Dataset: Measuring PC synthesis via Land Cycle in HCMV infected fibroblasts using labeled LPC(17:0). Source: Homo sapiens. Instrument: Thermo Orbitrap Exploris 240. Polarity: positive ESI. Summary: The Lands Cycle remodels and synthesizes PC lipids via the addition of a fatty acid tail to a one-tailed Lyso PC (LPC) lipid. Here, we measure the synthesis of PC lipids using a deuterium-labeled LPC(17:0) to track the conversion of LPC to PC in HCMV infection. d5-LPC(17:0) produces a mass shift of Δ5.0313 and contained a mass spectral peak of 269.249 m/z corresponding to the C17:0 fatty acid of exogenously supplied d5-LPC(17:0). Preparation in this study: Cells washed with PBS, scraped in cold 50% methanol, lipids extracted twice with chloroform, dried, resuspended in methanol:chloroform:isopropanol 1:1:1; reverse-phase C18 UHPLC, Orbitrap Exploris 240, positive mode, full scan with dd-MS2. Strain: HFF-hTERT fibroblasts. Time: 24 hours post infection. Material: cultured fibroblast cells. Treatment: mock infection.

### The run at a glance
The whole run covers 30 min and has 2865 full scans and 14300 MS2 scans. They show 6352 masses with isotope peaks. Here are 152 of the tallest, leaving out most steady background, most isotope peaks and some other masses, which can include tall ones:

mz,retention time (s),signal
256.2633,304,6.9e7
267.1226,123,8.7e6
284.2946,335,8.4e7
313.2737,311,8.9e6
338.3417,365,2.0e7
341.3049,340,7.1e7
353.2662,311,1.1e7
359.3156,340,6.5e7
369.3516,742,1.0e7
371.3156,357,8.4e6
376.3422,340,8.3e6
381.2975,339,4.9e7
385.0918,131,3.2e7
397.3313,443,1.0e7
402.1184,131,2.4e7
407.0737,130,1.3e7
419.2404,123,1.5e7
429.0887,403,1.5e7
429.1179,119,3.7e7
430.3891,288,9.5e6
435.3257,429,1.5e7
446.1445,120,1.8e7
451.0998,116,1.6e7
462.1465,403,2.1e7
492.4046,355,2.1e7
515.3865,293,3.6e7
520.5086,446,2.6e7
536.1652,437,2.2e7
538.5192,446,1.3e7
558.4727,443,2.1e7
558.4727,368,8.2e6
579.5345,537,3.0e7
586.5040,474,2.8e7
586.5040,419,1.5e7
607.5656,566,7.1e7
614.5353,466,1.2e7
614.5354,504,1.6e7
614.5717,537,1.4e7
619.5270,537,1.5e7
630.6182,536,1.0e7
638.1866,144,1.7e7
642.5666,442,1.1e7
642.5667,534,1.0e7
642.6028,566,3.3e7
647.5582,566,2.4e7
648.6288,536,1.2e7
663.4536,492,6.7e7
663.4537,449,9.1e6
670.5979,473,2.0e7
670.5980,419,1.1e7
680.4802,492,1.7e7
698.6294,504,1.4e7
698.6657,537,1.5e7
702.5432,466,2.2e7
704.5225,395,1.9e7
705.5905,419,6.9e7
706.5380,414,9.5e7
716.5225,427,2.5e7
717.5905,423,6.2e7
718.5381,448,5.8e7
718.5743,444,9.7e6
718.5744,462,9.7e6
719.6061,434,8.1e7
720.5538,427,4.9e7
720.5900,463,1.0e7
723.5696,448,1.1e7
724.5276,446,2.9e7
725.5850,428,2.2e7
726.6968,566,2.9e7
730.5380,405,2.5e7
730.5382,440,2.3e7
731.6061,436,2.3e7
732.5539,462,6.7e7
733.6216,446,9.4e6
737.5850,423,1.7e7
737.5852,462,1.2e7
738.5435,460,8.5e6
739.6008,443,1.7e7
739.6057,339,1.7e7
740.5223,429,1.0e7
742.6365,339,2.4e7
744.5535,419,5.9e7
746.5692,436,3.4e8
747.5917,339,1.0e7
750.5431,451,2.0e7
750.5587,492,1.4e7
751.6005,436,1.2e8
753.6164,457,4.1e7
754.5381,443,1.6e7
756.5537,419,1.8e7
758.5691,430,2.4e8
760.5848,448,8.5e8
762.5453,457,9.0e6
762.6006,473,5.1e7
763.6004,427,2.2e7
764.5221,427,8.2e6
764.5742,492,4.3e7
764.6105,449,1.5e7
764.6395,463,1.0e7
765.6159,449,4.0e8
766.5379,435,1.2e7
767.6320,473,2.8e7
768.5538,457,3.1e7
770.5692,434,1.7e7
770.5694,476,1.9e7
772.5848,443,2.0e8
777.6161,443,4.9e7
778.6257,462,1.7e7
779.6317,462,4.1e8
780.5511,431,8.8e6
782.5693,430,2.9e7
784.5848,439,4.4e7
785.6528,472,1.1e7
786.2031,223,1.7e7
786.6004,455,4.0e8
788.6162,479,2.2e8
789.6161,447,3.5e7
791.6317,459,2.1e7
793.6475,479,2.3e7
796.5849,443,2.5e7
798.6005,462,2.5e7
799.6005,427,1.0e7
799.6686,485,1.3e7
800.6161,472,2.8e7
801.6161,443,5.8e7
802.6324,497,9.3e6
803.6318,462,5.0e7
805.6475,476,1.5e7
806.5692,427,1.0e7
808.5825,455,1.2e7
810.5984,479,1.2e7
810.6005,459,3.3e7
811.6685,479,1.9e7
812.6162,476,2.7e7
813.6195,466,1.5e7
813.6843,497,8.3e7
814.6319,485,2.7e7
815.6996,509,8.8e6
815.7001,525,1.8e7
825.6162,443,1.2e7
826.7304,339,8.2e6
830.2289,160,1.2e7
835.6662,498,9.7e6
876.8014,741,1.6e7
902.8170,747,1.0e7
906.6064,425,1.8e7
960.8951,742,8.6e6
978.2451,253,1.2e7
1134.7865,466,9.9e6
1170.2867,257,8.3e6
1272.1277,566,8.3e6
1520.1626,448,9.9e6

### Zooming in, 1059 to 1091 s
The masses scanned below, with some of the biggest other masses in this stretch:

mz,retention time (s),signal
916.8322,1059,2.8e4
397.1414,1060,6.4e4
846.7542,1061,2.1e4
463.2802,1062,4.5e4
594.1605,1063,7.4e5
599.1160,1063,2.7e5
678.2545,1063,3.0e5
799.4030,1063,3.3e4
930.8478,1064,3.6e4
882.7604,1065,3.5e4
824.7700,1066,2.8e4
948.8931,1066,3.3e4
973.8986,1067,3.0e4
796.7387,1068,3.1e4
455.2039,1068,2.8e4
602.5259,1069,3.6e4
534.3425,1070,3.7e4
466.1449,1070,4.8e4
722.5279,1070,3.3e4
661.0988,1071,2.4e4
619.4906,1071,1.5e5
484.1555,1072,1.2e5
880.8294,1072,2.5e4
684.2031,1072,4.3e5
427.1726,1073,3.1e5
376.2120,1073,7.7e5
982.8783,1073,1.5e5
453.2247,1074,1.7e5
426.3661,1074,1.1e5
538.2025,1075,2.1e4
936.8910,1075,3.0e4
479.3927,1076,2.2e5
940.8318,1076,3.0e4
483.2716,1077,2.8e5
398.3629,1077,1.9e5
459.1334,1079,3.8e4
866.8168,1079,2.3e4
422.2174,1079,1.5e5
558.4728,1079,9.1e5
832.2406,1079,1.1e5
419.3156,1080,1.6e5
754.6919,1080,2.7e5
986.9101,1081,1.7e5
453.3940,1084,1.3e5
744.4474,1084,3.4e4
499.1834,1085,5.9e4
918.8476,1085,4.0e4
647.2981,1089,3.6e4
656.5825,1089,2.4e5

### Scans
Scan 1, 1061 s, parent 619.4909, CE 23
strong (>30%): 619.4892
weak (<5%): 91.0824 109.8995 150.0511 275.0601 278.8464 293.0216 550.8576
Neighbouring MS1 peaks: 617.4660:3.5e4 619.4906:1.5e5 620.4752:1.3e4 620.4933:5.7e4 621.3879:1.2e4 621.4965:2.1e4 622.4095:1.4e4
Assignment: Composition C36H68NaO6+; not identified further. Another ion of the same compound would help confirm this.

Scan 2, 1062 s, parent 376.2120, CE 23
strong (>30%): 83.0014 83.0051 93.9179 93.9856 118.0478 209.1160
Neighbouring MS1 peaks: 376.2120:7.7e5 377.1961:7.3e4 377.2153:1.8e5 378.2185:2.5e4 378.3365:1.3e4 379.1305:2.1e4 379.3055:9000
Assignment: Ion formula probably C21H30NO5+. A better scan would help confirm this. Some main peaks are unassigned, so the spectrum may be mixed.

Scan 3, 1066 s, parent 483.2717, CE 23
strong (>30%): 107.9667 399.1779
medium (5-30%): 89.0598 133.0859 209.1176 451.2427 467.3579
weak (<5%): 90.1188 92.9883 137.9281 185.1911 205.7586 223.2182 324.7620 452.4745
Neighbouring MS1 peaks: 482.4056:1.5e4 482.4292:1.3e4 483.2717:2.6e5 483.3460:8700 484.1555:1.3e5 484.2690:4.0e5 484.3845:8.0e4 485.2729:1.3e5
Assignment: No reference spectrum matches. No confident formula.

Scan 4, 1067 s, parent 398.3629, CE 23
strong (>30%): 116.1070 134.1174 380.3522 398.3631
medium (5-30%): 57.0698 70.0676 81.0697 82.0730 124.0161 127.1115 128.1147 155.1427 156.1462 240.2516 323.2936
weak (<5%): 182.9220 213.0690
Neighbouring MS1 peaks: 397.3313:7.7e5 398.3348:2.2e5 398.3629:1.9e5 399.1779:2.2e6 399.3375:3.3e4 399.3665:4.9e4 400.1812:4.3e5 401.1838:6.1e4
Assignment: Tentatively the lipid FA 18:1 amide of diisopropanolamine (C24H47NO3, [M+H]+). Estimated probability 0.60. The spectrum may be mixed.
Annotated peaks:
  57.0698: C4H9+
  81.0697: C6H9+
  116.1070: C6H14NO+
  127.1115: C8H15O+
  134.1174: C6H16NO2+
  155.1427: C10H19O+
  323.2936: C21H39O2+ (C3H9NO lost)
  380.3522: C24H46NO2+ (H2O lost)
  398.3631: precursor

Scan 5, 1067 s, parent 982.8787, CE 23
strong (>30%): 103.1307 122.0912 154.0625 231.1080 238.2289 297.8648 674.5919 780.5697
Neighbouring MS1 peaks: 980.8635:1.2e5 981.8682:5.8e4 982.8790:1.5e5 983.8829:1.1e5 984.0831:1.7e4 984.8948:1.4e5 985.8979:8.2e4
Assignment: Ion formula probably C63H116NO6+. A better scan would help confirm this. Some main peaks are unassigned, so the spectrum may be mixed.

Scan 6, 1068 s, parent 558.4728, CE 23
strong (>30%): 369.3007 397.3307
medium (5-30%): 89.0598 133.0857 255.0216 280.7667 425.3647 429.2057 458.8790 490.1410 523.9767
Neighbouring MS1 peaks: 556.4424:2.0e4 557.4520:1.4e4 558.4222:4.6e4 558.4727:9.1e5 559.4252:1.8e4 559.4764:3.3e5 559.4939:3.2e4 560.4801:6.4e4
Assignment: Ion formula probably C32H64NO6+.
Annotated peaks:
  369.3007: C22H41O4+ (C10H23NO2 lost)
  397.3307: C24H45O4+ (C8H19NO2 lost)
  425.3647: C29H47NO+•

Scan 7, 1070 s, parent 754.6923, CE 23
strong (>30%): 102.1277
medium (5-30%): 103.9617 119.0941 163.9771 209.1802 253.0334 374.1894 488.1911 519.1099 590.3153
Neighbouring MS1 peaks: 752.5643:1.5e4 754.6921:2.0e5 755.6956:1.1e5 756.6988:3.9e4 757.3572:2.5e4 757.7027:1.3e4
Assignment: Ion formula probably C46H92NO6+. Estimated probability 0.63.

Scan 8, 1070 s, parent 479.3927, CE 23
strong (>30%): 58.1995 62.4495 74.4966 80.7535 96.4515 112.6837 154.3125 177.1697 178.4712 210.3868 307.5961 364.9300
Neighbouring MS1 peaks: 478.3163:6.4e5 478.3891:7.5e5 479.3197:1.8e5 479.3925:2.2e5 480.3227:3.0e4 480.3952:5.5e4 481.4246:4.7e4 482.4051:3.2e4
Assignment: Ion formula probably C29H52NO4+. What was isolated is the M+1 isotope of that ion.

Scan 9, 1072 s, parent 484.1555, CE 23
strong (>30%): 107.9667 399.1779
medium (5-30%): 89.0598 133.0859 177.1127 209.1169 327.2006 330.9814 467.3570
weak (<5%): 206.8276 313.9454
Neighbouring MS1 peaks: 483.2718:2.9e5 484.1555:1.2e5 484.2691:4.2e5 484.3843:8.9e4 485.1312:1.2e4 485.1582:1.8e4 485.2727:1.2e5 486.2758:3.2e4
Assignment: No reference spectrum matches. No confident formula. The spectrum may be mixed.

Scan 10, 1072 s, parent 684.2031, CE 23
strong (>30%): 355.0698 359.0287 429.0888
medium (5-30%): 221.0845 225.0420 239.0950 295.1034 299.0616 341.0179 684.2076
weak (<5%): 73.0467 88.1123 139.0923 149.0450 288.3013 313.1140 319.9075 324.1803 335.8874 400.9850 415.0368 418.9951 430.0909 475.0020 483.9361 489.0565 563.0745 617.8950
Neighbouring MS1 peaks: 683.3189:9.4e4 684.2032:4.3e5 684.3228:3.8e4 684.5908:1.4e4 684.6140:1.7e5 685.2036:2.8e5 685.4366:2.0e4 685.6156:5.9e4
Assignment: Reads as siloxane background ion. Estimated probability 0.95.

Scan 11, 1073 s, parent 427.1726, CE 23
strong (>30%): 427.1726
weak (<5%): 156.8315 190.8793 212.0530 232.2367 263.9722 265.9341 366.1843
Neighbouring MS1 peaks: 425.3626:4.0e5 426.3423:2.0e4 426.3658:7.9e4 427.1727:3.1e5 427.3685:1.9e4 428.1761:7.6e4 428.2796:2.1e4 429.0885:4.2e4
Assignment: Ion formula probably C22H28NaO7+. Another ion of the same compound would help confirm this.

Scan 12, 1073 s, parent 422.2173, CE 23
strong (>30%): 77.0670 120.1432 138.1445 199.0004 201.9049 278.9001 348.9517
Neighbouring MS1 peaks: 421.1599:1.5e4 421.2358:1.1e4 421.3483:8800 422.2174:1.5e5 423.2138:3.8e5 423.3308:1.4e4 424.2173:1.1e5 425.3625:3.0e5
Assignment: Ion formula probably C22H32NO7+. A better scan would help confirm this. Some main peaks are unassigned, so the spectrum may be mixed.

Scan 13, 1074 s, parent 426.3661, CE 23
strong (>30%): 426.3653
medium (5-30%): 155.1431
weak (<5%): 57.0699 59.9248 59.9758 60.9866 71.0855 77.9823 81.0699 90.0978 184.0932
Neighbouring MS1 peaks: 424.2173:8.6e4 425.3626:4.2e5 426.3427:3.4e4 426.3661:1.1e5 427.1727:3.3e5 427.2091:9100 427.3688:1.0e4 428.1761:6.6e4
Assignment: Composition C26H49O4+; not identified further. What was isolated is the M+1 isotope of that ion.

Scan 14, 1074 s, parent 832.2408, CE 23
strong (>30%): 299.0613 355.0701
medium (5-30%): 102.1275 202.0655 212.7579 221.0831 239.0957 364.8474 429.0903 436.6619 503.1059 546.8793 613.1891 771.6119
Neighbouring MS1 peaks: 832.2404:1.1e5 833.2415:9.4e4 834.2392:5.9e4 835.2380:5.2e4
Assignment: Reads as siloxane background ion. Estimated probability 0.95.

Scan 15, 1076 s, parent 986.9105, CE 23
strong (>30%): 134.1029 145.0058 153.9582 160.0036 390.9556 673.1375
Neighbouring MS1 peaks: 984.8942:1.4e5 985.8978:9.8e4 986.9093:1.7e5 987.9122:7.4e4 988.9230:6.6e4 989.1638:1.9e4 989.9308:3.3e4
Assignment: Ion formula probably C63H120NO6+. Some main peaks are unassigned, so the spectrum may be mixed.

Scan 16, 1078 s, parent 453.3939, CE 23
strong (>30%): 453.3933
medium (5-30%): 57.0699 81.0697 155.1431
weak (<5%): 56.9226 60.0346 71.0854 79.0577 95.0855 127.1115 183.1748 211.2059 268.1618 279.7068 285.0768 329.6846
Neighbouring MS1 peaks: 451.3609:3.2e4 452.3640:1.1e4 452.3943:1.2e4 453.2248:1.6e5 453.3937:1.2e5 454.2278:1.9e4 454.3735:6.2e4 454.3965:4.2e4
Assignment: Ion formula probably C28H53O4+. The spectrum may be mixed.
Annotated peaks:
  57.0699: C4H9+
  71.0854: C5H11+
  81.0697: C6H9+
  95.0855: C7H11+
  127.1115: C8H15O+
  155.1431: C10H19O+
  183.1748: C12H23O+
  211.2059: C14H27O+
  453.3933: precursor

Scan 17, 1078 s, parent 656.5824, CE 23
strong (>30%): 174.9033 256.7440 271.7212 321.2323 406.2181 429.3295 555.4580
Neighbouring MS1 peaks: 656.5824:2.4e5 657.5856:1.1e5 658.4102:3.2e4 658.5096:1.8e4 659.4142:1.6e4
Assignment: Ion formula probably C39H78NO6+. A better scan would help confirm this. Some main peaks are unassigned, so the spectrum may be mixed.

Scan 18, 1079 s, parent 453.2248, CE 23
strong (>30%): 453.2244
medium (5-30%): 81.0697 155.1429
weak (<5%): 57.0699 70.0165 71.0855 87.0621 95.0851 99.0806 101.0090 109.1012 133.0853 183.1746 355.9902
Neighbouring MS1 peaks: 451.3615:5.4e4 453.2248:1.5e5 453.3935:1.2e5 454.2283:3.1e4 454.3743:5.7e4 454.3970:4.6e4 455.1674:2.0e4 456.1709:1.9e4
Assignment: Ion formula probably C25H34NaO6+. A better scan would help confirm this. Estimated probability 0.72.
Annotated peaks:
  57.0699: C4H9+
  71.0855: C5H11+
  81.0697: C6H9+
  95.0851: C7H11+
  99.0806: C6H11O+
  109.1012: C8H13+
  155.1429: C10H19O+
  183.1746: C12H23O+
  453.2244: precursor

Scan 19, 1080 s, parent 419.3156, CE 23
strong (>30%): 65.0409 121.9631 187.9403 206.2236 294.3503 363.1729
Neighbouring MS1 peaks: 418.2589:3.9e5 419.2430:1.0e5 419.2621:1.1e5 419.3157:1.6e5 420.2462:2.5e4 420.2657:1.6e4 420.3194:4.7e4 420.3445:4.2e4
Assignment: Ion formula probably C26H43O4+. A better scan would help confirm this. Some main peaks are unassigned, so the spectrum may be mixed. The spectrum may be mixed.

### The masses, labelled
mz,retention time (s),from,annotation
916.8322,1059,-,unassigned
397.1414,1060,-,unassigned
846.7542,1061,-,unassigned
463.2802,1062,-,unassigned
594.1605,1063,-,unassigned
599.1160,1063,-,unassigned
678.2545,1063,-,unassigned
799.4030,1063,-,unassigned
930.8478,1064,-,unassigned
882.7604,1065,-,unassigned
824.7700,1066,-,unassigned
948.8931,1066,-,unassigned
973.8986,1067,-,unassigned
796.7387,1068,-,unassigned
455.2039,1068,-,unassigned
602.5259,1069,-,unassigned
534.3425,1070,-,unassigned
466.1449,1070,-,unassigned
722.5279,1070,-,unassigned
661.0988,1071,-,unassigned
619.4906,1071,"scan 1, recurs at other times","probably C36H68NaO6+ (perhaps background, or a peak's tail)"
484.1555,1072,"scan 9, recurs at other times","unassigned (perhaps background, or a peak's tail)"
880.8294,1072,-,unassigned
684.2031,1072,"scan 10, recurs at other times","probably a siloxane background ion (perhaps background, or a peak's tail)"
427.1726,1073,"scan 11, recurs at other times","tentatively C22H28NaO7+ (perhaps background, or a peak's tail)"
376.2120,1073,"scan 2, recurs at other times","tentatively C21H30NO5+ (the spectrum may be mixed) (perhaps background, or a peak's tail)"
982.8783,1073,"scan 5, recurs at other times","tentatively C63H116NO6+ (the spectrum may be mixed) (perhaps background, or a peak's tail)"
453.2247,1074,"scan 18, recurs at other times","tentatively C25H34NaO6+ (perhaps background, or a peak's tail)"
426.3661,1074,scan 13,perhaps an isotope peak of C26H49O4+
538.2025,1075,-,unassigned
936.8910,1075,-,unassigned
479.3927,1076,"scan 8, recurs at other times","perhaps an isotope peak of C29H52NO4+ (perhaps background, or a peak's tail)"
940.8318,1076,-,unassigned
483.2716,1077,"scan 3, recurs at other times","unassigned (perhaps background, or a peak's tail)"
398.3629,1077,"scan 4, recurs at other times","tentatively FA 18:1 amide of diisopropanolamine, C24H47NO3 [M+H]+ (the spectrum may be mixed), usually a lab contaminant (perhaps background, or a peak's tail)"
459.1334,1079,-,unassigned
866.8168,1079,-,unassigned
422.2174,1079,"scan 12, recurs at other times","tentatively C22H32NO7+ (the spectrum may be mixed) (perhaps background, or a peak's tail)"
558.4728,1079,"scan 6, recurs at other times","tentatively C32H64NO6+ (perhaps background, or a peak's tail)"
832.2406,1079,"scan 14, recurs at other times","probably a siloxane background ion (perhaps background, or a peak's tail)"
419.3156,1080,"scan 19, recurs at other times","tentatively C26H43O4+ (the spectrum may be mixed) (perhaps background, or a peak's tail)"
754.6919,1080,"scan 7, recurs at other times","tentatively C46H92NO6+ (perhaps background, or a peak's tail)"
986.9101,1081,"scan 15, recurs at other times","tentatively C63H120NO6+ (the spectrum may be mixed) (perhaps background, or a peak's tail)"
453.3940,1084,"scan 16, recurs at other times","tentatively C28H53O4+ (the spectrum may be mixed) (perhaps background, or a peak's tail)"
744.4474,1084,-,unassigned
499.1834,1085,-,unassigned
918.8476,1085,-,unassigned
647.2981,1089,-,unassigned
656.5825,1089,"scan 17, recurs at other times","tentatively C39H78NO6+ (the spectrum may be mixed) (perhaps background, or a peak's tail)"